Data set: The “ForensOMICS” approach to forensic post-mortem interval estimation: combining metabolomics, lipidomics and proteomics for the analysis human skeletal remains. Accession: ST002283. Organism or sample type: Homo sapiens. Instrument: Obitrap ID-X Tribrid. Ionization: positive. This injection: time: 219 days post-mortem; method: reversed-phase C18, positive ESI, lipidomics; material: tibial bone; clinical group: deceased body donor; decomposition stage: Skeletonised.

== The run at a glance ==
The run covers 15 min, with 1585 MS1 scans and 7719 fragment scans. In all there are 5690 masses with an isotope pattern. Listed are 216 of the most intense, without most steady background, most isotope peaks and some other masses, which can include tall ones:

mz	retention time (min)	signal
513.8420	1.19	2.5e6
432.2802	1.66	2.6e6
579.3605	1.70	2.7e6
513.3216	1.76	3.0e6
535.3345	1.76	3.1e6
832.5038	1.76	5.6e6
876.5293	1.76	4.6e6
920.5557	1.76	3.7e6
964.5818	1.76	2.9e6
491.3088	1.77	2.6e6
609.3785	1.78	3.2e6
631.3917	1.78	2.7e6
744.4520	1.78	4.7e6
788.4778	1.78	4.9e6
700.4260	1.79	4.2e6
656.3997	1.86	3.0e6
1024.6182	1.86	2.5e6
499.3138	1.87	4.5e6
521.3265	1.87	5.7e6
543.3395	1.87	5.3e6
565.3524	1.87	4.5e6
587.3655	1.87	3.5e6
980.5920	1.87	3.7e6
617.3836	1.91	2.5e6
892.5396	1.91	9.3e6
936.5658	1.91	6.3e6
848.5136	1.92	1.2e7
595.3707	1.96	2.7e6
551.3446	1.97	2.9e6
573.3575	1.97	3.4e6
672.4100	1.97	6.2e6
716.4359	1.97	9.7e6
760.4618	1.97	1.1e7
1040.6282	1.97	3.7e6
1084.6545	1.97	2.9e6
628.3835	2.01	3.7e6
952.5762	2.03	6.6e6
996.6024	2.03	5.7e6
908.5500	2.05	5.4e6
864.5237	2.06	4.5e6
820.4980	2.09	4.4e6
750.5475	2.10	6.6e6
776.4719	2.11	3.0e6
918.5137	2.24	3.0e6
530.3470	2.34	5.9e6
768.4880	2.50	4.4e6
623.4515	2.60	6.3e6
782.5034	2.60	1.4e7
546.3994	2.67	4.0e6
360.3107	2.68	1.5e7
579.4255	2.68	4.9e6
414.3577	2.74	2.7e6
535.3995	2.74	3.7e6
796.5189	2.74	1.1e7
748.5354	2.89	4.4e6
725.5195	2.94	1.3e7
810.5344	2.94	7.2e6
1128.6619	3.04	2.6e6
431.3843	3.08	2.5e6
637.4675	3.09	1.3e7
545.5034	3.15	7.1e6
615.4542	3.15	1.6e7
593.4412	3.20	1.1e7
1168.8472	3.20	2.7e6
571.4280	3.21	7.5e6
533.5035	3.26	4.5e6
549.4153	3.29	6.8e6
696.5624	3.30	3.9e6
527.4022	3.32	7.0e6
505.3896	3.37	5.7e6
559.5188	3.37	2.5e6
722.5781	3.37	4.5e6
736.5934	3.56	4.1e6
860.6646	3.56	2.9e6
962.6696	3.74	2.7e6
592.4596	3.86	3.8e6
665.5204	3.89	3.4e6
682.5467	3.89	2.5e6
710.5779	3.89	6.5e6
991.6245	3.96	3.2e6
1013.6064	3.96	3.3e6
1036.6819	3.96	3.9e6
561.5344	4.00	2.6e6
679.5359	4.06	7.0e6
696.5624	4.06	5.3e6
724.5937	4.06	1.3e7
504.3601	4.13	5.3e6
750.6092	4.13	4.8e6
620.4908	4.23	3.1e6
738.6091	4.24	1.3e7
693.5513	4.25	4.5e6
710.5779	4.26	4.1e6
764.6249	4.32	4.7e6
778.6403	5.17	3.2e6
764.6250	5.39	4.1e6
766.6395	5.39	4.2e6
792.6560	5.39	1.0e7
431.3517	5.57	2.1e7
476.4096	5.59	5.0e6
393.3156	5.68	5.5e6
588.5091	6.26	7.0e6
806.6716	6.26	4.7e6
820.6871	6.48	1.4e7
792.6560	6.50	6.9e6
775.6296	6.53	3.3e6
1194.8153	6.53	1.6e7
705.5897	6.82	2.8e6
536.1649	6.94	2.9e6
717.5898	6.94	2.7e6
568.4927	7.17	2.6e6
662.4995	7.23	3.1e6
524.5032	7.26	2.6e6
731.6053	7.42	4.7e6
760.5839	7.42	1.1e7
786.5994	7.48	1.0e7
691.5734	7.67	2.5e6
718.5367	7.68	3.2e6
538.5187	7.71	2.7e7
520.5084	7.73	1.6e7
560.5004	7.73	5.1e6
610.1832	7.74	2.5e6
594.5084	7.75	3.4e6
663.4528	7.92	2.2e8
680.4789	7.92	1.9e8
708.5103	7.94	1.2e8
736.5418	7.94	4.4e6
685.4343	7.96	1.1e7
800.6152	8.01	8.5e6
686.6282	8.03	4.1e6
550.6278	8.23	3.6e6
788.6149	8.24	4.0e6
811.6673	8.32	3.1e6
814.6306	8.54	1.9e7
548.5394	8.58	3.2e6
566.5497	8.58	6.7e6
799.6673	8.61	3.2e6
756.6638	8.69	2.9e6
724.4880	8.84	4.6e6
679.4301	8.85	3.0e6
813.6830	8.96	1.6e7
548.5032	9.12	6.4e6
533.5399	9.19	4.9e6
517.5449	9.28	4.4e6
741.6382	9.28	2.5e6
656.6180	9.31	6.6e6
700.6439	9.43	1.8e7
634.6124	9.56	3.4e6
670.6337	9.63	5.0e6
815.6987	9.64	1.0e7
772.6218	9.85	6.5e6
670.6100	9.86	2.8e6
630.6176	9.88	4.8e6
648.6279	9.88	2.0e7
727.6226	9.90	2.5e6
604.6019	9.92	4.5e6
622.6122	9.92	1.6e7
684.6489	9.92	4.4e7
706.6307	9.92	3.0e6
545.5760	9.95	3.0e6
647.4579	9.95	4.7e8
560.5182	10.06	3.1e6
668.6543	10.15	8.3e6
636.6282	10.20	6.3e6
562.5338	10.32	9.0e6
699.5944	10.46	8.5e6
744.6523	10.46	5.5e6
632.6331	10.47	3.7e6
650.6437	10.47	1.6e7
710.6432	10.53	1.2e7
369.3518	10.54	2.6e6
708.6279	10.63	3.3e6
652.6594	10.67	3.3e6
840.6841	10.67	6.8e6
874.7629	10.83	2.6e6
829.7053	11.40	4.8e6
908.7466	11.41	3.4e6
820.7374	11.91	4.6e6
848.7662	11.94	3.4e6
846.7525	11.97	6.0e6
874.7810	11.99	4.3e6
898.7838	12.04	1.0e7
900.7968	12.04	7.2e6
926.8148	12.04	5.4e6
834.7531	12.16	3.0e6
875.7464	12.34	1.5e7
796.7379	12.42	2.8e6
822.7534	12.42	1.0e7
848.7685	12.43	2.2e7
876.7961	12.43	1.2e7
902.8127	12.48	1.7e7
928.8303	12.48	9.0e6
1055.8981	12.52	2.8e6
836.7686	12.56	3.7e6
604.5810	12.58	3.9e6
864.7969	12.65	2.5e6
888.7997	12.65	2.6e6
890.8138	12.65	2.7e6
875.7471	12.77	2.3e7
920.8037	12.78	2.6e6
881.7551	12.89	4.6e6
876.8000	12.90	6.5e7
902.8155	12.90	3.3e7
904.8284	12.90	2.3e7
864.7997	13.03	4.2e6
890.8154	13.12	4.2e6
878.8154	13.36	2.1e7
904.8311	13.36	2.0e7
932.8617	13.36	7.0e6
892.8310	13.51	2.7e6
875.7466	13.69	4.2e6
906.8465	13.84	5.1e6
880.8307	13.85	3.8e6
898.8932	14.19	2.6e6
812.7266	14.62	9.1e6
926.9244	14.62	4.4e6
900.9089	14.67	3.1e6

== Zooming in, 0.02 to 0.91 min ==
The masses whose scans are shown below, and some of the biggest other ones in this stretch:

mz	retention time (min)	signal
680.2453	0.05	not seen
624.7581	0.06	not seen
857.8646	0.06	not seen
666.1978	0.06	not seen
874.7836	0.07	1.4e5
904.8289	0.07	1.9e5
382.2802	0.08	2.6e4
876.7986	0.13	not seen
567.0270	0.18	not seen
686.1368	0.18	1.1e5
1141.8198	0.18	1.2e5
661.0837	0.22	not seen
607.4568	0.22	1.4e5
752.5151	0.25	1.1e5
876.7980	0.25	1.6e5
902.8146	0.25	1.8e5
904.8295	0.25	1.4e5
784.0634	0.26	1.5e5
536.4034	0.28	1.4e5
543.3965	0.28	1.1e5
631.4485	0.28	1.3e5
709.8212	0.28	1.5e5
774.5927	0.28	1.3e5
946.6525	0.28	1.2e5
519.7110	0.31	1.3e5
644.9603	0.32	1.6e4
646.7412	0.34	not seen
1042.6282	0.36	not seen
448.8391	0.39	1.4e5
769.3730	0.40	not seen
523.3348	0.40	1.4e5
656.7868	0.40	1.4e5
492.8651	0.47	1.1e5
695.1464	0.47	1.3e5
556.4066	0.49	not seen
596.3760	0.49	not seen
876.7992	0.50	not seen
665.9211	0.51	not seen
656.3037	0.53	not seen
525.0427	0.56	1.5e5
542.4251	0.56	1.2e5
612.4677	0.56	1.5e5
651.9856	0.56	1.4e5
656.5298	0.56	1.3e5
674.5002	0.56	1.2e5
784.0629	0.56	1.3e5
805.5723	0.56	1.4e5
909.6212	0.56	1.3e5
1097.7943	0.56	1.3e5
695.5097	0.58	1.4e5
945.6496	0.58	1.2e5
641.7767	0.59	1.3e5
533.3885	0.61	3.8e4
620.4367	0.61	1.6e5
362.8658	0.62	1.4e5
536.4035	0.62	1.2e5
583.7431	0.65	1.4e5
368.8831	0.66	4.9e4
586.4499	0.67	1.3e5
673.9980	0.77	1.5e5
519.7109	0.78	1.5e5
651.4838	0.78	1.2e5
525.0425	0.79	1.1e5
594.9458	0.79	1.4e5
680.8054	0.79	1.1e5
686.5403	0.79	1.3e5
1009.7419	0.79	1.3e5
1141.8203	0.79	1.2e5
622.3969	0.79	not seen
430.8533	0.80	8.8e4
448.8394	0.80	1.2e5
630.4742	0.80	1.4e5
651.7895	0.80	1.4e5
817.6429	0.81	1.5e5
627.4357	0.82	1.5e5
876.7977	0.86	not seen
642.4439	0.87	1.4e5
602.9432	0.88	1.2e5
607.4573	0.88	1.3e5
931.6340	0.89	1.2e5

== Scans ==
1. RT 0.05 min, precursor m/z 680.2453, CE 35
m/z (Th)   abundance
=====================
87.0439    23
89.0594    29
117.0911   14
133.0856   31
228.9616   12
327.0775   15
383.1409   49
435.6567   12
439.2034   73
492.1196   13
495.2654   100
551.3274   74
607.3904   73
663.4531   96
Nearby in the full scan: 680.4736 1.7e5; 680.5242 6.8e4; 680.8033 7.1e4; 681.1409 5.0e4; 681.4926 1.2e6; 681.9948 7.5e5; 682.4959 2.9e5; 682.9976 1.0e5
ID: By mass alone: 117.0911 C6H13O2+, 89.0594 C4H9O2+, 87.0439 C4H7O2+. Possible markers: 89.0594 (polyethylene glycol unit).

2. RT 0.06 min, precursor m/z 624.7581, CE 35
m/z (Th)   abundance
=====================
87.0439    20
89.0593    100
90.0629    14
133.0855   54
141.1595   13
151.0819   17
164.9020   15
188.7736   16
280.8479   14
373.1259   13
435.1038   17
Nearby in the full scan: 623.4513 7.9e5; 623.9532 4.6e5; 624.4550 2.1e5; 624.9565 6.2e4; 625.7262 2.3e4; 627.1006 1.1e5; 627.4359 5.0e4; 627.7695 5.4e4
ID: By mass alone: 89.0593 C4H9O2+, 87.0439 C4H7O2+. Possible markers: 89.0593 (polyethylene glycol unit).

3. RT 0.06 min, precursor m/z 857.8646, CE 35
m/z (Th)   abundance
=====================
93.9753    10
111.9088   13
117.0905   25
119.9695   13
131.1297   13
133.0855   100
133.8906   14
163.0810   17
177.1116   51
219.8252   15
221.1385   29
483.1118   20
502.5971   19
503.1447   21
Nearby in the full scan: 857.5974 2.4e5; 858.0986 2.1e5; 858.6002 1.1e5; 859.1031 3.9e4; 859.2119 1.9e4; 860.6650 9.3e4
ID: By mass alone: 117.0905 C6H13O2+.

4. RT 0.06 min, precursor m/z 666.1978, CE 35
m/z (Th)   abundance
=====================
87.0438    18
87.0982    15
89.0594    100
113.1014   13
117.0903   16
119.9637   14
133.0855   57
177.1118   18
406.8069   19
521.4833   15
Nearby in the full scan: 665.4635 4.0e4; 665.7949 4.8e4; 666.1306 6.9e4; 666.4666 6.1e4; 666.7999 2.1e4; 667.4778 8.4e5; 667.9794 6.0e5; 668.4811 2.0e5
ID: By mass alone: 117.0903 C6H13O2+, 89.0594 C4H9O2+, 87.0438 C4H7O2+. Possible markers: 89.0594 (polyethylene glycol unit). Formula candidates: C32H37NNaO11S+ 0.13.

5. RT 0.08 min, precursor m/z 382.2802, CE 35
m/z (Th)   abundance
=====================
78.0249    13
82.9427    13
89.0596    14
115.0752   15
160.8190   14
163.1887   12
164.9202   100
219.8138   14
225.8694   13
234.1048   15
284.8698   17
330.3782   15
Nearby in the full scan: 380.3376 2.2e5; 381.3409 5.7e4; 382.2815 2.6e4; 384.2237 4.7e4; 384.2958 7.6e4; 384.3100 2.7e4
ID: By mass alone: 115.0752 C6H11O2+, 89.0596 C4H9O2+.

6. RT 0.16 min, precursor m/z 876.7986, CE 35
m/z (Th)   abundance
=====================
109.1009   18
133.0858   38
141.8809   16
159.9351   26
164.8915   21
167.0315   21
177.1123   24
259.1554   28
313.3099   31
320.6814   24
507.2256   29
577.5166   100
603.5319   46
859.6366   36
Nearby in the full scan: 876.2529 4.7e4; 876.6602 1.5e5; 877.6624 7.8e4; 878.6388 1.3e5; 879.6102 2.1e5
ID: Ion formula C55H106NO6+; adduct and structure open. Estimated probability 1.00. Class: Glycerolipids.
Peak formulas, by exact mass: 109.1009 = C8H13+; 259.1554 = C16H21NO2+•; 313.3099 = C20H41O2+; 577.5166 = C37H69O4+; 603.5319 = C39H71O4+

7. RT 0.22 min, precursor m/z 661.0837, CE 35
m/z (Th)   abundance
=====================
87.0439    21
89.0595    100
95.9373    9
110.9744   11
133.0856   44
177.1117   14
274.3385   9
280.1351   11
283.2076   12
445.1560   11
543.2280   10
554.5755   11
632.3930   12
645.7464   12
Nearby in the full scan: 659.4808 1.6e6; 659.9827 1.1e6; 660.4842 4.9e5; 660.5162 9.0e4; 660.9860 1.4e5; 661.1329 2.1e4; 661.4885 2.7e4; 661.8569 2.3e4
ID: By mass alone: 89.0595 C4H9O2+, 87.0439 C4H7O2+. Possible markers: 89.0595 (polyethylene glycol unit).

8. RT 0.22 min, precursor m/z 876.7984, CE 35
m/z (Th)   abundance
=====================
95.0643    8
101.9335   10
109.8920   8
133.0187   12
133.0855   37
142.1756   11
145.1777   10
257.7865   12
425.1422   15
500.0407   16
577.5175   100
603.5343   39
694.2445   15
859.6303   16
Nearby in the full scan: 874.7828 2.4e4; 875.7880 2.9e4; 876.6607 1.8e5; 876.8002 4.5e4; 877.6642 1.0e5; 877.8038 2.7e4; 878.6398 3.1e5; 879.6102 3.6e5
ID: Tentative composition C55H106NO6+.
Peak formulas, by exact mass: 577.5175 = C37H69O4+; 603.5343 = C39H71O4+

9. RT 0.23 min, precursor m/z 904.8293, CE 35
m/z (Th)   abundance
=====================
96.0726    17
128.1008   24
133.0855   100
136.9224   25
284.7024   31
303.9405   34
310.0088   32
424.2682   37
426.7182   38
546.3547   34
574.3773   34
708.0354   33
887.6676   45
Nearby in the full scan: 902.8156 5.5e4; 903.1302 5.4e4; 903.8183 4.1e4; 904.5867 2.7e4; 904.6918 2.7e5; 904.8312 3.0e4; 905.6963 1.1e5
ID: Tentative composition C57H110NO6+. This scan alone may not settle the call. Some main peaks are unassigned, so the spectrum may be mixed. The spectrum may be mixed.

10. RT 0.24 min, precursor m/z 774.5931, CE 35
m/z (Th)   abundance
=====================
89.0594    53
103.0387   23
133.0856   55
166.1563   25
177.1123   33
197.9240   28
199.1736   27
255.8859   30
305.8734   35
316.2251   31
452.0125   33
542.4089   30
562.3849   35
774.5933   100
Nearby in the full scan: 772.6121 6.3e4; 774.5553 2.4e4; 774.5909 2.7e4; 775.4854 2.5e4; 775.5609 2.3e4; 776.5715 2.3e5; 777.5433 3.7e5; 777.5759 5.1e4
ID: Tentative composition C39H84NO13+. This scan alone may not settle the call.

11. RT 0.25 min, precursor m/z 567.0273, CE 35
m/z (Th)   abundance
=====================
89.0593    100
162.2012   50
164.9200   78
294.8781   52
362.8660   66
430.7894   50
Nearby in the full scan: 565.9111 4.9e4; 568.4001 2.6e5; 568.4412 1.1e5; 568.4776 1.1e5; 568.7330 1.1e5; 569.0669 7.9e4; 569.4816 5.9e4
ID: Likely inorganic or metal-containing ion. Estimated probability 0.80.

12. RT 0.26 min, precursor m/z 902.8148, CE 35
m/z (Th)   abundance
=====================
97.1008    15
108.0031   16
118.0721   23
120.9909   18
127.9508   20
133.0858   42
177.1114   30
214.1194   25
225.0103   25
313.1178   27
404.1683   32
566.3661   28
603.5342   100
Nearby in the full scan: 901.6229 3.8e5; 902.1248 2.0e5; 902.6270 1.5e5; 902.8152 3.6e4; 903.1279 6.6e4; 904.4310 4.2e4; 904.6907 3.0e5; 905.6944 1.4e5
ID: Tentative composition C57H108NO6+.
Peak formulas, by exact mass: 97.1008 = C7H13+; 603.5342 = C39H71O4+

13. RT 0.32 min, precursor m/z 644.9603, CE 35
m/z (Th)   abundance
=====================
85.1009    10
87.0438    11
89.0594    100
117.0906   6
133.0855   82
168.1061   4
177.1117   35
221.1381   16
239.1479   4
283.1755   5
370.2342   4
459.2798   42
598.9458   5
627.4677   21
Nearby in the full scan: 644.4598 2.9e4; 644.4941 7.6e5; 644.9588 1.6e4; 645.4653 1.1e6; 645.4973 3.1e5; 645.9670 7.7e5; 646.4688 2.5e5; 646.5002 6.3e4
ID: By mass alone: 117.0906 C6H13O2+, 89.0594 C4H9O2+, 87.0438 C4H7O2+, 85.1009 C6H13+. Possible markers: 89.0594 (polyethylene glycol unit). The spectrum may be mixed.

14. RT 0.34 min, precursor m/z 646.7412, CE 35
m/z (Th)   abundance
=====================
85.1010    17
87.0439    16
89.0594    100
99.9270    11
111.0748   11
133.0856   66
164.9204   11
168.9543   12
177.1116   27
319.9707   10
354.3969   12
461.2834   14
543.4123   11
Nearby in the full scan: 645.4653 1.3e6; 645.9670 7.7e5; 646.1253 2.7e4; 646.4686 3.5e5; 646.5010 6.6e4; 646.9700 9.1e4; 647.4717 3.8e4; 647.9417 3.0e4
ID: By mass alone: 89.0594 C4H9O2+, 87.0439 C4H7O2+, 85.1010 C6H13+. Possible markers: 89.0594 (polyethylene glycol unit).

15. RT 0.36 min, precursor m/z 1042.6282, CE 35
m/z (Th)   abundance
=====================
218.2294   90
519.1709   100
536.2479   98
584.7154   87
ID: [M+NH4]+ of C54H88O18; best candidate, uncertain: Elaiophylin, CCC1C(C)OC(O)(C(C)C(O)C(C)C2OC(=O)C=CC=CC(C)C(C(C)C(O)C(C)C3(O)CC(OC4CC(O)C(O)C(C)O4)C(CC)C(C)O3)OC(=O)C=CC=CC2C)CC1OC1CC(O)C(O)C(C)O1. Some main peaks are unassigned, so the spectrum may be mixed.

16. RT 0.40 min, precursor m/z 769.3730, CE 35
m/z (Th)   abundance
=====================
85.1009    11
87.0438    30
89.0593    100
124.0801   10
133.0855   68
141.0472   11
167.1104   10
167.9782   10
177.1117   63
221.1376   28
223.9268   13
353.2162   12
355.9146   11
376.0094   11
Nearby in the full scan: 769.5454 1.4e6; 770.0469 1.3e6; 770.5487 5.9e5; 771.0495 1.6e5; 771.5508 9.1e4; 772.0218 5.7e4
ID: By mass alone: 89.0593 C4H9O2+, 87.0438 C4H7O2+, 85.1009 C6H13+. Possible markers: 89.0593 (polyethylene glycol unit).

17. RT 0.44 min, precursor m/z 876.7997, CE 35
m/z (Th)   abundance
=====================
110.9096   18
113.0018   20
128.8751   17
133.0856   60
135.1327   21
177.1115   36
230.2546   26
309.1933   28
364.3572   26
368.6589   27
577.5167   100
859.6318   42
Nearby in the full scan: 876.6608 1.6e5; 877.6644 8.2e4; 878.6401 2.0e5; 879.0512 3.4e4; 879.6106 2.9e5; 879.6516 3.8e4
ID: Ion formula C55H106NO6+; adduct and structure open. Estimated probability 1.00. Class: Glycerolipids.
Peak formulas, by exact mass: 309.1933 = C17H27NO4+•; 364.3572 = C24H46NO+; 577.5167 = C37H69O4+

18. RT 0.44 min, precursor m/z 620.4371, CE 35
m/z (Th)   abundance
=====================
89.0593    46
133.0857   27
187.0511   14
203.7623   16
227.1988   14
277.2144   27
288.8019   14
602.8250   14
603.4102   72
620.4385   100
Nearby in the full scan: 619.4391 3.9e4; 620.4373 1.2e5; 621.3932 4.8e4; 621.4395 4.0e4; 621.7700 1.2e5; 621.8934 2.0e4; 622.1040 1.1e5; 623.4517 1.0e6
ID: C32H62NO10+; most likely C32H58O10 as [M+NH4]+. No structure assigned. Estimated probability 0.92.
Candidates for C32H58O10 [M+NH4]+, with the chance of each: Igepal CA, CC(C)(C)CC(C)(C)c1ccc(OCCOCCOCCOCCOCCOCCOCCOCCOCCO)cc1 (35%); CCCCCCCCc1ccc(OCCOCCOCCOCCOCCOCCOCCOCCOCCO)cc1 (17%); CCCCCCCCc1ccccc1OCCOCCOCCOCCOCCOCCOCCOCCOCCO (3%); none of these (45%)
Peak formulas, by exact mass: 89.0593 = C4H9O2+; 277.2144 = C18H29O2+; 603.4102 = C32H59O10+ (loss of NH3); 620.4385 = precursor

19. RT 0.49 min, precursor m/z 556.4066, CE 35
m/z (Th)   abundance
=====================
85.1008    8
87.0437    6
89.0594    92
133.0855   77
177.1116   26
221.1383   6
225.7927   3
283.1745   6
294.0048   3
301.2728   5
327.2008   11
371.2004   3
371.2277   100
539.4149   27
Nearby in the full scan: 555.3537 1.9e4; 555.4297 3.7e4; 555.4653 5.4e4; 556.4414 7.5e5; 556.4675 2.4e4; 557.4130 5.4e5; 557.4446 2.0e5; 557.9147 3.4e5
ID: Tentative composition C27H58NO10+. This scan alone may not settle the call. Estimated probability 0.66.
Candidates for C27H54O10 [M+NH4]+, with the chance of each: CCCCCCCCCCCOCCOCCOCCOCCOCCOCCOCCOCC(=O)O (28%); none of these (72%)
Peak formulas, by exact mass: 85.1008 = C6H13+; 87.0437 = C4H7O2+; 89.0594 = C4H9O2+; 177.1116 = C8H17O4+; 221.1383 = C10H21O5+; 283.1745 = C12H27O7+; 301.2728 = C18H37O3+; 327.2008 = C14H31O8+; 371.2277 = C16H35O9+

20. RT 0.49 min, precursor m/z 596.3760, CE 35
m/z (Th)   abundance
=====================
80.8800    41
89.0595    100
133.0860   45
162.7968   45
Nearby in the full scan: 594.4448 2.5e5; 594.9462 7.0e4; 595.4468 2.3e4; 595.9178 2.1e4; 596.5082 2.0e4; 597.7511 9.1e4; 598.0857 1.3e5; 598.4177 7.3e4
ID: Tentative composition C32H54NO9+. This scan alone may not settle the call. Estimated probability 0.56.

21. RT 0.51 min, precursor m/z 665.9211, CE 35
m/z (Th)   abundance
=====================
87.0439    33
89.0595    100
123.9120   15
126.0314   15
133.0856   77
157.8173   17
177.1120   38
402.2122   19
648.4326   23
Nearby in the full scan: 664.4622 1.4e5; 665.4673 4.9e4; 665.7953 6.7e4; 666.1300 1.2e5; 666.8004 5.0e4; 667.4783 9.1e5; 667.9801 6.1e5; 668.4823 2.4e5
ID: By mass alone: 89.0595 C4H9O2+, 87.0439 C4H7O2+. Possible markers: 89.0595 (polyethylene glycol unit).

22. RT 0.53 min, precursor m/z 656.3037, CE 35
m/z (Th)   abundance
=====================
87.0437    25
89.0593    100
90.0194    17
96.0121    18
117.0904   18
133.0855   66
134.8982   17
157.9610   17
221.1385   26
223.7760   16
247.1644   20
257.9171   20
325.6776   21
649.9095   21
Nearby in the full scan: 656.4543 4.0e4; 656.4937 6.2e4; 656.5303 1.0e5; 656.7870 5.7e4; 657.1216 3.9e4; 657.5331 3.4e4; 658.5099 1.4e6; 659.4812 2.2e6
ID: By mass alone: 117.0904 C6H13O2+, 89.0593 C4H9O2+, 87.0437 C4H7O2+. Possible markers: 89.0593 (polyethylene glycol unit).

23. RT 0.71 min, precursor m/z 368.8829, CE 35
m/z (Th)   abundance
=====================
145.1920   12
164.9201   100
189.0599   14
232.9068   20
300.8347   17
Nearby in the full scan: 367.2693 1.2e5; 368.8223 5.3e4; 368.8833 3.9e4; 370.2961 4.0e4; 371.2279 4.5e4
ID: Likely inorganic or metal-containing ion. This scan alone may not settle the call. Estimated probability 0.78. The spectrum may be mixed.

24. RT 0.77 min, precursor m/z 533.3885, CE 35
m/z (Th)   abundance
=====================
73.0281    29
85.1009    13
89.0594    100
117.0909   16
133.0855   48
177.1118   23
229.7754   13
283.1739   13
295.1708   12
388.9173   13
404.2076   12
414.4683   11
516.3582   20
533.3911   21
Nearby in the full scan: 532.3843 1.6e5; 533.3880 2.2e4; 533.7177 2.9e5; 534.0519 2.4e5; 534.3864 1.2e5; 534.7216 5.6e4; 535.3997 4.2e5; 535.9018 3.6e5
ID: By mass alone: 117.0909 C6H13O2+, 89.0594 C4H9O2+, 85.1009 C6H13+, 73.0281 C3H5O2+. Possible markers: 89.0594 (polyethylene glycol unit). The spectrum may be mixed.

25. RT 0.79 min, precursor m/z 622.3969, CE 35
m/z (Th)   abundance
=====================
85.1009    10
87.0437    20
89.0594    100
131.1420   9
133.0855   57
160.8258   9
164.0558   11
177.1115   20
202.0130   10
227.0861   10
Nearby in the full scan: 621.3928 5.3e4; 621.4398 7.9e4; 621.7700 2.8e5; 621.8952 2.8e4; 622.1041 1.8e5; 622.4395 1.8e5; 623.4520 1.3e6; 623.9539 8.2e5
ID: C27H60NO14+; most likely C27H56O14 as [M+NH4]+. No structure assigned. Estimated probability 0.92. Class: Organooxygen compounds.
Peak formulas, by exact mass: 85.1009 = C6H13+; 87.0437 = C4H7O2+; 89.0594 = C4H9O2+; 131.1420 = C8H19O+; 164.0558 = C5H10NO5+; 177.1115 = C8H17O4+

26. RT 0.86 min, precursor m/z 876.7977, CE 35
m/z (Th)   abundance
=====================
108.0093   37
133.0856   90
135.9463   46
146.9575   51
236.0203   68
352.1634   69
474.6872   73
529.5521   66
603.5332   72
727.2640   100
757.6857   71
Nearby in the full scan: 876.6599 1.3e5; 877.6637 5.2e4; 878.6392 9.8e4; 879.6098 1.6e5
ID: Tentative composition C55H106NO6+. This scan alone may not settle the call.

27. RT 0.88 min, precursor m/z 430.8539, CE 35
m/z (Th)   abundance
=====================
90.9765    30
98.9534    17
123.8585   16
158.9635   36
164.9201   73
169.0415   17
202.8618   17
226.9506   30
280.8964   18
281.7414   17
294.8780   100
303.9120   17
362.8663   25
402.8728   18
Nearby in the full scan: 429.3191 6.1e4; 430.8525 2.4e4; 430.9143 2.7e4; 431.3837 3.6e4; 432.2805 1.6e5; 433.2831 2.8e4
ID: Likely inorganic or metal-containing ion. Estimated probability 0.65. The spectrum may be mixed.

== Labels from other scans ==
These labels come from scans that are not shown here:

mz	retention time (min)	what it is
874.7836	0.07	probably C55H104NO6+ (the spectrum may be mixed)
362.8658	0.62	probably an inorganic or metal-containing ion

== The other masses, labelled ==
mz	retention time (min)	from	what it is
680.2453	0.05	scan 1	unknown
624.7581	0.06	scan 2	unknown
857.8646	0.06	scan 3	unknown
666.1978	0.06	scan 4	unknown
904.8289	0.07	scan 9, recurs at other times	tentatively C57H110NO6+ (the spectrum may be mixed) (perhaps background, or a peak's tail)
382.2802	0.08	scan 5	unknown
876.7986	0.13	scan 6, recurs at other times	C55H106NO6+ (not in the survey scan, so doubtful) (perhaps background, or a peak's tail)
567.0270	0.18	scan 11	probably an inorganic or metal-containing ion (not in the survey scan, so doubtful)
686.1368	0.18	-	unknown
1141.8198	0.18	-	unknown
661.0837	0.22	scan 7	unknown
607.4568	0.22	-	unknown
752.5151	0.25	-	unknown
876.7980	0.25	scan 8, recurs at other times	tentatively C55H106NO6+ (perhaps background, or a peak's tail)
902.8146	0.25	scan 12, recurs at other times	tentatively C57H108NO6+ (perhaps background, or a peak's tail)
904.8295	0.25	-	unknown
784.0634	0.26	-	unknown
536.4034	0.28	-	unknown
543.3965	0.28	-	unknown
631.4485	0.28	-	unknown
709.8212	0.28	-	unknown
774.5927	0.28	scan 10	tentatively C39H84NO13+
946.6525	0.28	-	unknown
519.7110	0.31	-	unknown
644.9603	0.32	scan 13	unknown
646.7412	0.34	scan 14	unknown
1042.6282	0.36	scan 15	tentatively Elaiophylin, C54H88O18 [M+NH4]+ (the spectrum may be mixed) (not in the survey scan, so doubtful)
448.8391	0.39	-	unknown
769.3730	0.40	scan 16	unknown
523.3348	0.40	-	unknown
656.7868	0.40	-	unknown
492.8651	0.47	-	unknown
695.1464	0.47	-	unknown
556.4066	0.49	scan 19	tentatively C27H58NO10+ (not in the survey scan, so doubtful)
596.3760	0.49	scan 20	tentatively C32H54NO9+ (not in the survey scan, so doubtful)
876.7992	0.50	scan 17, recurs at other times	C55H106NO6+ (not in the survey scan, so doubtful) (perhaps background, or a peak's tail)
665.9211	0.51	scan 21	unknown
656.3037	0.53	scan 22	unknown
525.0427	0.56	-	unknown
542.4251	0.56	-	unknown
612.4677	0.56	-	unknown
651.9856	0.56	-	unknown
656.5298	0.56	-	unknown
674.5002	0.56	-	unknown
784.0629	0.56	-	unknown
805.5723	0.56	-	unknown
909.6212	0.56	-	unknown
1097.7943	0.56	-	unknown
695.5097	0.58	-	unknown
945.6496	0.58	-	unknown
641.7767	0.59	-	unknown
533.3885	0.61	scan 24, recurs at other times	unknown (perhaps background, or a peak's tail)
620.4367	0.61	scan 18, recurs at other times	probably C32H58O10 [M+NH4]+ (perhaps background, or a peak's tail)
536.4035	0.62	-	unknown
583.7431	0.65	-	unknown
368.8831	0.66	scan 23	probably an inorganic or metal-containing ion
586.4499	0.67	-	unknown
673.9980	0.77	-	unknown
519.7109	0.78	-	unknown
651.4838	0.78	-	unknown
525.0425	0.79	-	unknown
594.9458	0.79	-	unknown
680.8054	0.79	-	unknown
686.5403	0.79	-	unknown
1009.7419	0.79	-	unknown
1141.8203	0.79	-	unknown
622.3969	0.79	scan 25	probably C27H56O14 [M+NH4]+ (not in the survey scan, so doubtful)
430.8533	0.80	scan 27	probably an inorganic or metal-containing ion
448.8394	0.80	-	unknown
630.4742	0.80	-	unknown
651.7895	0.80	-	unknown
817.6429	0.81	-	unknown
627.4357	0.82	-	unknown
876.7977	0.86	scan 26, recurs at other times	tentatively C55H106NO6+ (not in the survey scan, so doubtful) (perhaps background, or a peak's tail)
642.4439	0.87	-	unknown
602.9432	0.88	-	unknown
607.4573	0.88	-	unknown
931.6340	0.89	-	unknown